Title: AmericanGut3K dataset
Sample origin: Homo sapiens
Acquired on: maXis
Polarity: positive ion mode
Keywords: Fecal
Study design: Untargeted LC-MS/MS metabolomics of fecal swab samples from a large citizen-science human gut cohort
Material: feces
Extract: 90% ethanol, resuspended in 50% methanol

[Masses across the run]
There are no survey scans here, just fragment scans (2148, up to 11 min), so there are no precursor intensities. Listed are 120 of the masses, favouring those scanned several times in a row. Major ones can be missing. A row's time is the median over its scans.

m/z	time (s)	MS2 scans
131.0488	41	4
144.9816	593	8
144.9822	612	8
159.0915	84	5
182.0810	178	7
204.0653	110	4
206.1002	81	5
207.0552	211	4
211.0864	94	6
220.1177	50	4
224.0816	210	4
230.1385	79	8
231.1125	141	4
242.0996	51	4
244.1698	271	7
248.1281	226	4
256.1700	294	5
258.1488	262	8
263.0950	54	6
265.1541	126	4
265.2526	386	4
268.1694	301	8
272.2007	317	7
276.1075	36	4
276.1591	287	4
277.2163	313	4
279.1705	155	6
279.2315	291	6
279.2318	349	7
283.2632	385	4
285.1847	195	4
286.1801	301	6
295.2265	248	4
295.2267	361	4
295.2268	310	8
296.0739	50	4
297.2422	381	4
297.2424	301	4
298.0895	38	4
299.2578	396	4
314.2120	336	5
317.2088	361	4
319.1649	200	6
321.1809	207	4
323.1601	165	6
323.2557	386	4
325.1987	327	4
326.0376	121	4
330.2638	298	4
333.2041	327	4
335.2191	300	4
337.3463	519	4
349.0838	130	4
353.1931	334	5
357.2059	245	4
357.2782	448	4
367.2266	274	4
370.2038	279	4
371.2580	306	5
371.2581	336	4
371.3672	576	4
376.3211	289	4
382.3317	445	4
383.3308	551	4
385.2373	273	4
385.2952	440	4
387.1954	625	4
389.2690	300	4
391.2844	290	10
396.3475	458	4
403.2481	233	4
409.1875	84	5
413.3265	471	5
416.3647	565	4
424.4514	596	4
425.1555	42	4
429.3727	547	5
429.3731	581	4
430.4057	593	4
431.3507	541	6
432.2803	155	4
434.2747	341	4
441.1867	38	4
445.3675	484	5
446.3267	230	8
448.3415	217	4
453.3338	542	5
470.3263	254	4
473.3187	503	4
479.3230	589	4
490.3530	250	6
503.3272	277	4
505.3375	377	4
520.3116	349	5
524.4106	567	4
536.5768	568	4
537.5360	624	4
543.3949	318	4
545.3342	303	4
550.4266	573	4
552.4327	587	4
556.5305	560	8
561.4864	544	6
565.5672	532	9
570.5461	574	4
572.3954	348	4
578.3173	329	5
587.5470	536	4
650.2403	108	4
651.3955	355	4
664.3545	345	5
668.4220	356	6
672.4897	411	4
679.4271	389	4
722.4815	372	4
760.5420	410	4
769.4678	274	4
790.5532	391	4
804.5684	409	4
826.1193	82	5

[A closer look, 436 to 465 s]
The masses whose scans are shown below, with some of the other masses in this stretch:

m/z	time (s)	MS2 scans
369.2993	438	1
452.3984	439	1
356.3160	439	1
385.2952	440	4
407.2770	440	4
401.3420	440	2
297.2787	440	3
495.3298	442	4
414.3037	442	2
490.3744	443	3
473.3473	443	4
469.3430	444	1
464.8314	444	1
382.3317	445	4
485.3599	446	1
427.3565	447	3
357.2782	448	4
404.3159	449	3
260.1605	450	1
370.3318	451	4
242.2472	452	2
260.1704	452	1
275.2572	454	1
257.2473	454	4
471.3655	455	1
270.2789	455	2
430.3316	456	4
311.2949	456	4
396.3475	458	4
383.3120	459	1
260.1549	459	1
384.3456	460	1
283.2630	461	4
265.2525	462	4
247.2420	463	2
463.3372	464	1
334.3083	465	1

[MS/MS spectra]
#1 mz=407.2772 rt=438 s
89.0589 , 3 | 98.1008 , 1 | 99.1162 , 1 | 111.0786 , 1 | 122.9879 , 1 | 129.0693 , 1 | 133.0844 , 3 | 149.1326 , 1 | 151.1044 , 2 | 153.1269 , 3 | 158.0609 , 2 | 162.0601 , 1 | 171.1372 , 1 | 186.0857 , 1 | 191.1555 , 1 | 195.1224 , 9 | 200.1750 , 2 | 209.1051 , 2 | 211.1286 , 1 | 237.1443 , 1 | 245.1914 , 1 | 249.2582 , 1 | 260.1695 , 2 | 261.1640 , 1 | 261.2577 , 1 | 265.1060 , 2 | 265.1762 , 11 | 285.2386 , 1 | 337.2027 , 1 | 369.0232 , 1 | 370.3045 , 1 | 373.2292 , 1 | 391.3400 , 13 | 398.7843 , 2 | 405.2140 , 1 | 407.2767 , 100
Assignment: Fragments with one fitting formula: 153.1269 C10H17O+, 149.1326 C11H17+, 129.0693 C10H9+, 99.1162 C7H15+, 89.0589 C4H9O2+. Possible markers: 89.0589 (polyethylene glycol unit).

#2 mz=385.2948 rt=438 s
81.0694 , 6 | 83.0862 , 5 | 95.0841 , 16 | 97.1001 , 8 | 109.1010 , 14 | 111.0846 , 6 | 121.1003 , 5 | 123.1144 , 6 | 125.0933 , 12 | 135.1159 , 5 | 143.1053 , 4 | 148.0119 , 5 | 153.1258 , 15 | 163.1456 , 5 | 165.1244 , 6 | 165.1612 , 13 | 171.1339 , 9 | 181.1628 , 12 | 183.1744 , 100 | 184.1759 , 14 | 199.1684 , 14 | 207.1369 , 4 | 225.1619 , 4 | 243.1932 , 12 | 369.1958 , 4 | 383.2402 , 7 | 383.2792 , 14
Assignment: Tentative composition C22H41O5+. This ion alone may not settle the call.
Peak formulas, by exact mass: m/z 207.1369 C13H19O2+; m/z 199.1684 C12H23O2+ loss of C10H18O3; m/z 183.1744 C12H23O+; m/z 135.1159 C10H15+; m/z 121.1003 C9H13+; m/z 109.1010 C8H13+; m/z 97.1001 C7H13+; m/z 83.0862 C6H11+; m/z 81.0694 C6H9+

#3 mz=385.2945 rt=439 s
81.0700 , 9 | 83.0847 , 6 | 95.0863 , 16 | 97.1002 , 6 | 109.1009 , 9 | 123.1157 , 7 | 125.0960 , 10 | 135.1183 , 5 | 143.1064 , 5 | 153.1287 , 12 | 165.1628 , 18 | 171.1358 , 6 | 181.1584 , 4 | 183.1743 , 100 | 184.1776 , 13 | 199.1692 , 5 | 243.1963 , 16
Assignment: Fragments with one fitting formula: 165.1628 C12H21+, 143.1064 C8H15O2+, 125.0960 C8H13O+, 109.1009 C8H13+, 81.0700 C6H9+. Tentative formulas, best first: C22H41O5+, score 0.45.

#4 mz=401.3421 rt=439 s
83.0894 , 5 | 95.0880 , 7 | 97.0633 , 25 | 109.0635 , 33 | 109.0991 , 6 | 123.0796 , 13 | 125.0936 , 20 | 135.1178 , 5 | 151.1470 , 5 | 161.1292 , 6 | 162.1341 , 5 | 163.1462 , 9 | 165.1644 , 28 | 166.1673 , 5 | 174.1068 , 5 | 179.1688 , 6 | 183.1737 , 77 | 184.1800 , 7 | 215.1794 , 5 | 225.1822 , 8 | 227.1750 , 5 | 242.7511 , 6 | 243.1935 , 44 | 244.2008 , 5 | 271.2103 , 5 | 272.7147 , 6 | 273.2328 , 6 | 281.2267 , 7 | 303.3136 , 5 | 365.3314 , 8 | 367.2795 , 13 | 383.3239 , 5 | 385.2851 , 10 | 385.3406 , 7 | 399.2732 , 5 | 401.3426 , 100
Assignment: Ion formula C27H45O2+; adduct and structure open. This scan alone may not settle the call.

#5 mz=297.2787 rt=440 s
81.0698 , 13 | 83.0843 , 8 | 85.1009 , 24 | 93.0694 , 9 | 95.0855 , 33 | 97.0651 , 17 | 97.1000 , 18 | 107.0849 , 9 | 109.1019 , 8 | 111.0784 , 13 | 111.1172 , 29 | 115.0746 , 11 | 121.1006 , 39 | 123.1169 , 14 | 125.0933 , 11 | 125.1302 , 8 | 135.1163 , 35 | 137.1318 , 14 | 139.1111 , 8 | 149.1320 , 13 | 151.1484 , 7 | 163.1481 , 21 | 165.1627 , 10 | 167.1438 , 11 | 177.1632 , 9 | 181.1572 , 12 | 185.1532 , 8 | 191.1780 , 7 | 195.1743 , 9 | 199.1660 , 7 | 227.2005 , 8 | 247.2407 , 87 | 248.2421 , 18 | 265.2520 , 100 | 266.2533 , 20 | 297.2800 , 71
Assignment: Neutral losses: CH4O to 265.2520. Tentative formulas, best first: C19H37O2+, score 0.74. The first would be C19H36O2 as [M+H]+. If C19H37O2+: fragment formulas: 265.2520 C18H33O+, 247.2407 C18H31+, 227.2005 C14H27O2+, 195.1743 C13H23O+, 185.1532 C11H21O2+, 165.1627 C12H21+, 163.1481 C12H19+, 151.1484 C11H19+, 149.1320 C11H17+, 139.1111 C9H15O+, 137.1318 C10H17+, 135.1163 C10H15+, 123.1169 C9H15+, 121.1006 C9H13+, 115.0746 C6H11O2+, 111.1172 C8H15+, 109.1019 C8H13+, 107.0849 C8H11+, 97.1000 C7H13+, 97.0651 C6H9O+, 95.0855 C7H11+, 93.0694 C7H9+, 85.1009 C6H13+, 81.0698 C6H9+.

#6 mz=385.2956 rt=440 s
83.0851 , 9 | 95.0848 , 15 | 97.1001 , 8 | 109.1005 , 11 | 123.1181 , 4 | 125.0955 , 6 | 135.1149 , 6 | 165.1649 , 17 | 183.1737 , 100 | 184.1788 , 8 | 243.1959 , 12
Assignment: Fragments with one fitting formula: 109.1005 C8H13+, 95.0848 C7H11+, 83.0851 C6H11+. Tentative formulas, best first: C22H41O5+, score 0.35; C23H37N4O+, score 0.12.

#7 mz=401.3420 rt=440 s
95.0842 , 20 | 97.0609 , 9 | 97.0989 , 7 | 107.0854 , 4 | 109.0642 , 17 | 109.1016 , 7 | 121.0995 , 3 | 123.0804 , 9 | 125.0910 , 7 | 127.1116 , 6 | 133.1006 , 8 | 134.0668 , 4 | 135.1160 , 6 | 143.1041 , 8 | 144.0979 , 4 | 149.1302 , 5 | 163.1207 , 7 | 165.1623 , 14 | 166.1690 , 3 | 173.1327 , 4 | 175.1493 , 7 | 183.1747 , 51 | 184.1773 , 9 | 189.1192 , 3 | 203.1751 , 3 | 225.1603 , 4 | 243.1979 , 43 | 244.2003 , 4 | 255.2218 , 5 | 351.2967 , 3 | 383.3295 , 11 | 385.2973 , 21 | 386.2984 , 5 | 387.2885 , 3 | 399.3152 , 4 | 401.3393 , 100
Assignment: Tentative composition C27H45O2+.

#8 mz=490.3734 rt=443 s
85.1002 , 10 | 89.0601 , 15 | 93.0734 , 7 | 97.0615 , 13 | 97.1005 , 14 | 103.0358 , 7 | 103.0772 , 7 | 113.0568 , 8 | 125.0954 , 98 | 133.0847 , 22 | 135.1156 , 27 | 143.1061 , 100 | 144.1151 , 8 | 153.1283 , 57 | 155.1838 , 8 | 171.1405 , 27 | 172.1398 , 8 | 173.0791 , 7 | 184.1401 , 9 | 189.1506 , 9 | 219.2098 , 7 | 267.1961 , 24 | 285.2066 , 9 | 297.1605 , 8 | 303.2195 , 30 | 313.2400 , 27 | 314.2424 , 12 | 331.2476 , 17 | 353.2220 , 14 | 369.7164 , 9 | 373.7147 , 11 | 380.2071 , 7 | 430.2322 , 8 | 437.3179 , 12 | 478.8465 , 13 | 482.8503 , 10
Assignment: Ion formula C26H52NO7+; adduct and structure open.
Peak formulas, by exact mass: m/z 331.2476 C18H35O5+ loss of C8H17NO2; m/z 285.2066 C16H29O4+; m/z 219.2098 C16H27+; m/z 143.1061 C8H15O2+; m/z 135.1156 C10H15+; m/z 125.0954 C8H13O+; m/z 97.1005 C7H13+; m/z 85.1002 C6H13+

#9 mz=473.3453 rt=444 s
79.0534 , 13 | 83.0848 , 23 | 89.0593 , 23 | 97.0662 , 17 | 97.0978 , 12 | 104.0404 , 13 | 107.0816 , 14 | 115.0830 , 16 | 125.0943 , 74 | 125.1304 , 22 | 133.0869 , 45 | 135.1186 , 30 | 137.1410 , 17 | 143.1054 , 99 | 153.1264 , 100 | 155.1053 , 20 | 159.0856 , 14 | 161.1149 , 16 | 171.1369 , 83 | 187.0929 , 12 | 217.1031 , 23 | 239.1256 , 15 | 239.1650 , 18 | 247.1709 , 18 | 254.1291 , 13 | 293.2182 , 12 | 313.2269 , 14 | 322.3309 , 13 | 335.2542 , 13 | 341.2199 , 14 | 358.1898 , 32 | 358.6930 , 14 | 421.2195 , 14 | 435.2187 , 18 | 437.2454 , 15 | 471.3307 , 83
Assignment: Tentative composition C26H49O7+. This scan alone may not settle the call.

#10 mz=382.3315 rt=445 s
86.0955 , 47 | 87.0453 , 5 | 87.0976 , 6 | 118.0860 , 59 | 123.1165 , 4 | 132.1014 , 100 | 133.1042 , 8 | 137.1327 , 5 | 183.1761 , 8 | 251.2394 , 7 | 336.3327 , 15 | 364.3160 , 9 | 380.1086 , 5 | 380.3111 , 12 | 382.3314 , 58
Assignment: Ion C23H44NO3+, likely [M+H]+ of C23H43NO3; structure open. Class: Carboxylic acids and derivatives.
Peak formulas, by exact mass: m/z 382.3314 C23H44NO3+ precursor; m/z 137.1327 C10H17+; m/z 132.1014 C6H14NO2+; m/z 123.1165 C9H15+; m/z 118.0860 C5H12NO2+; m/z 86.0955 C5H12N+

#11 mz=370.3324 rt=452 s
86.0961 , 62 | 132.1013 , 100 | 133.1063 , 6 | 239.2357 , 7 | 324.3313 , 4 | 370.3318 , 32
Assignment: Ion C22H44NO3+, likely [M+H]+ of C22H43NO3; structure open. Class: Carboxylic acids and derivatives.
Peak formulas, by exact mass: m/z 370.3318 C22H44NO3+ precursor; m/z 239.2357 C16H31O+ loss of C6H13NO2; m/z 132.1013 C6H14NO2+; m/z 86.0961 C5H12N+

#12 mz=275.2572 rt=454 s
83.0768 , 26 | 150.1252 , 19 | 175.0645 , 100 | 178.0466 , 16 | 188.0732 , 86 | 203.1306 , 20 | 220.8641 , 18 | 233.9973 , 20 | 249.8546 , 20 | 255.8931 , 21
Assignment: Tentative composition C16H35O3+. This ion alone may not settle the call.

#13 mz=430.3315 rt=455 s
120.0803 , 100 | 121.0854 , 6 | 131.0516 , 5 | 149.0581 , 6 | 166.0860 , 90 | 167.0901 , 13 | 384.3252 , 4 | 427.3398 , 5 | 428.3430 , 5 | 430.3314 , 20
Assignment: Ion C27H44NO3+, likely [M+H]+ of C27H43NO3; structure open. Class: Carboxylic acids and derivatives.
Peak formulas, by exact mass: m/z 430.3314 C27H44NO3+ precursor; m/z 384.3252 C26H42NO+ loss of CH2O2; m/z 166.0860 C9H12NO2+; m/z 120.0803 C8H10N+

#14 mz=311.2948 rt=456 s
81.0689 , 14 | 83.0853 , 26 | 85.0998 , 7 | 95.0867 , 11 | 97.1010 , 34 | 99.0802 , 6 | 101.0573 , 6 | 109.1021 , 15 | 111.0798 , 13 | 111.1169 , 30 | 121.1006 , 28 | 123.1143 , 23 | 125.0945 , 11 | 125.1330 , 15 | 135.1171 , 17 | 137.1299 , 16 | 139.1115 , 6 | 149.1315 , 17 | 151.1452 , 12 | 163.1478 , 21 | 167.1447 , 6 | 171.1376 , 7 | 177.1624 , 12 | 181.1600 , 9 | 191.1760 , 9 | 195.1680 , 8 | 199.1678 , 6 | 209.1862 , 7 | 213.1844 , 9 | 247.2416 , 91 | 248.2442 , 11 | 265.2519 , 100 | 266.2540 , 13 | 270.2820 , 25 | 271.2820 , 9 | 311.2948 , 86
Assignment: Ion C20H39O2+, likely [M+H]+ of C20H38O2; structure open. Class: Fatty Acyls.
Peak formulas, by exact mass: m/z 311.2948 C20H39O2+ precursor; m/z 265.2519 C18H33O+ loss of C2H6O; m/z 247.2416 C18H31+; m/z 213.1844 C13H25O2+ loss of C7H14; m/z 171.1376 C10H19O2+ loss of C10H20; m/z 163.1478 C12H19+; m/z 149.1315 C11H17+; m/z 139.1115 C9H15O+ loss of C11H24O; m/z 135.1171 C10H15+; m/z 125.1330 C9H17+ loss of C11H22O2; m/z 121.1006 C9H13+; m/z 111.1169 C8H15+; m/z 111.0798 C7H11O+; m/z 99.0802 C6H11O+; m/z 97.1010 C7H13+; m/z 83.0853 C6H11+; m/z 81.0689 C6H9+

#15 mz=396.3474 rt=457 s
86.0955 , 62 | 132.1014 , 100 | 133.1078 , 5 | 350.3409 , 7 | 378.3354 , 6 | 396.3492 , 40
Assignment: FA 18:1 amide of leucine, C24H45NO3, [M+H]+ (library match).
Peak formulas, by exact mass: m/z 396.3492 C24H46NO3+ precursor; m/z 350.3409 C23H44NO+ loss of CH2O2; m/z 132.1014 C6H14NO2+; m/z 86.0955 C5H12N+

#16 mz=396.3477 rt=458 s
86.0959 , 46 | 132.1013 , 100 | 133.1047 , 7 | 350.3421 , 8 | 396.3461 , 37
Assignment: FA 18:1 amide of leucine, C24H45NO3, [M+H]+ (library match). The chain is known only by its carbons and double bonds.
Peak formulas, by exact mass: m/z 396.3461 C24H46NO3+ precursor; m/z 350.3421 C23H44NO+ loss of CH2O2; m/z 132.1013 C6H14NO2+; m/z 86.0959 C5H12N+

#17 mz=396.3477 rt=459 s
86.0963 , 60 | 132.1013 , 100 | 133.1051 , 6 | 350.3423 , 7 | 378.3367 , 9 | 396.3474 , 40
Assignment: C24H45NO3, seen as [M+H]+: FA 18:1 amide of leucine. Double-bond position and branching are not determined. Class: N-acyl amide.
Peak formulas, by exact mass: m/z 396.3474 C24H46NO3+ precursor; m/z 350.3423 C23H44NO+ loss of CH2O2; m/z 132.1013 C6H14NO2+; m/z 86.0963 C5H12N+

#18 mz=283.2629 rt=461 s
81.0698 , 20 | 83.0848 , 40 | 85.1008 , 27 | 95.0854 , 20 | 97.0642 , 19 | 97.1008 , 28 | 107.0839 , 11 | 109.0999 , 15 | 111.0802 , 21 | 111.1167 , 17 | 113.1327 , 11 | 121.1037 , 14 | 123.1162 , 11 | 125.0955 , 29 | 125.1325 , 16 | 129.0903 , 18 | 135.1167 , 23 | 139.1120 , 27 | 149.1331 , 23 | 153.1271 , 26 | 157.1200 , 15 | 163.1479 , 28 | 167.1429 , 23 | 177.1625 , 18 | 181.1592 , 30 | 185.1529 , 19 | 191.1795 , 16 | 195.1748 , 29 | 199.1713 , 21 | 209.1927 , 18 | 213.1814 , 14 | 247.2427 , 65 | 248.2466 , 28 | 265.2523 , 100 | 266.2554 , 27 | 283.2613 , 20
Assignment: Ion formula C18H35O2+; adduct and structure open.
Peak formulas, by exact mass: m/z 283.2613 C18H35O2+ precursor; m/z 265.2523 C18H33O+ loss of H2O; m/z 195.1748 C13H23O+ loss of C5H12O; m/z 185.1529 C11H21O2+ loss of C7H14; m/z 181.1592 C12H21O+ loss of C6H14O; m/z 167.1429 C11H19O+ loss of C7H16O; m/z 153.1271 C10H17O+ loss of C8H18O; m/z 149.1331 C11H17+; m/z 139.1120 C9H15O+ loss of C9H20O; m/z 135.1167 C10H15+; m/z 129.0903 C7H13O2+ loss of C11H22; m/z 125.1325 C9H17+ loss of C9H18O2; m/z 125.0955 C8H13O+ loss of C10H22O; m/z 123.1162 C9H15+ loss of C9H20O2; m/z 113.1327 C8H17+ loss of C10H18O2; m/z 111.1167 C8H15+ loss of C10H20O2; m/z 111.0802 C7H11O+ loss of C11H24O; m/z 97.1008 C7H13+ loss of C11H22O2; m/z 97.0642 C6H9O+ loss of C12H26O; m/z 95.0854 C7H11+ loss of C11H24O2; m/z 85.1008 C6H13+ loss of C12H22O2; m/z 83.0848 C6H11+; m/z 81.0698 C6H9+

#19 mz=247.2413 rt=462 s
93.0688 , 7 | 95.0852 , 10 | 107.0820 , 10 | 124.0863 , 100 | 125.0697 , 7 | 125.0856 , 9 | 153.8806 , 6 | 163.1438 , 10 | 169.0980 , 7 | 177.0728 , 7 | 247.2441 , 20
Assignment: Tentative composition C18H31+. This scan alone may not settle the call. Some main peaks are unassigned, so the spectrum may be mixed.

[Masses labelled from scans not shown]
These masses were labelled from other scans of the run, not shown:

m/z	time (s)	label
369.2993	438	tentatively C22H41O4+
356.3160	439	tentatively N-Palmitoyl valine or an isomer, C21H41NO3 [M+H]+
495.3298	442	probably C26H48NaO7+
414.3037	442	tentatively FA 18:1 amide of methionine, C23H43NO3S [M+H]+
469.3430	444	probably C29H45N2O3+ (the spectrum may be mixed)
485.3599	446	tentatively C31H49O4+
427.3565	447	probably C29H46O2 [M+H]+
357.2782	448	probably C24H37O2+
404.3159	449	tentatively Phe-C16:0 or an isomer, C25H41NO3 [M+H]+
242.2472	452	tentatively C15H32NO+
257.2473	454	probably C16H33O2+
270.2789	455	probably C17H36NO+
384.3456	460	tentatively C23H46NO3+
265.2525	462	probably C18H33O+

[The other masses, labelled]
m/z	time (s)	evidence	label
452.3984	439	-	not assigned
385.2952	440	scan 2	tentatively C22H41O5+
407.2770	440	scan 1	not assigned
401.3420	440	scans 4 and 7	probably C27H45O2+
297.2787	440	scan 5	not assigned
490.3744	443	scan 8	C26H52NO7+
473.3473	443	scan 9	tentatively C26H49O7+
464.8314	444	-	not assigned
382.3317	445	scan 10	probably C23H43NO3 [M+H]+
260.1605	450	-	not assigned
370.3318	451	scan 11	probably C22H43NO3 [M+H]+
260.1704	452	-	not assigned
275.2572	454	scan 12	tentatively C16H35O3+
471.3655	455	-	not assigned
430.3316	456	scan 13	probably C27H43NO3 [M+H]+
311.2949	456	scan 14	probably C20H38O2 [M+H]+
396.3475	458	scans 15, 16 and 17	putatively FA 18:1 amide of leucine, C24H45NO3 [M+H]+
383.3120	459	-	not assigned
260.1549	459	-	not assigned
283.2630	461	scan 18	C18H35O2+
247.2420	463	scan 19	tentatively C18H31+ (the spectrum may be mixed)
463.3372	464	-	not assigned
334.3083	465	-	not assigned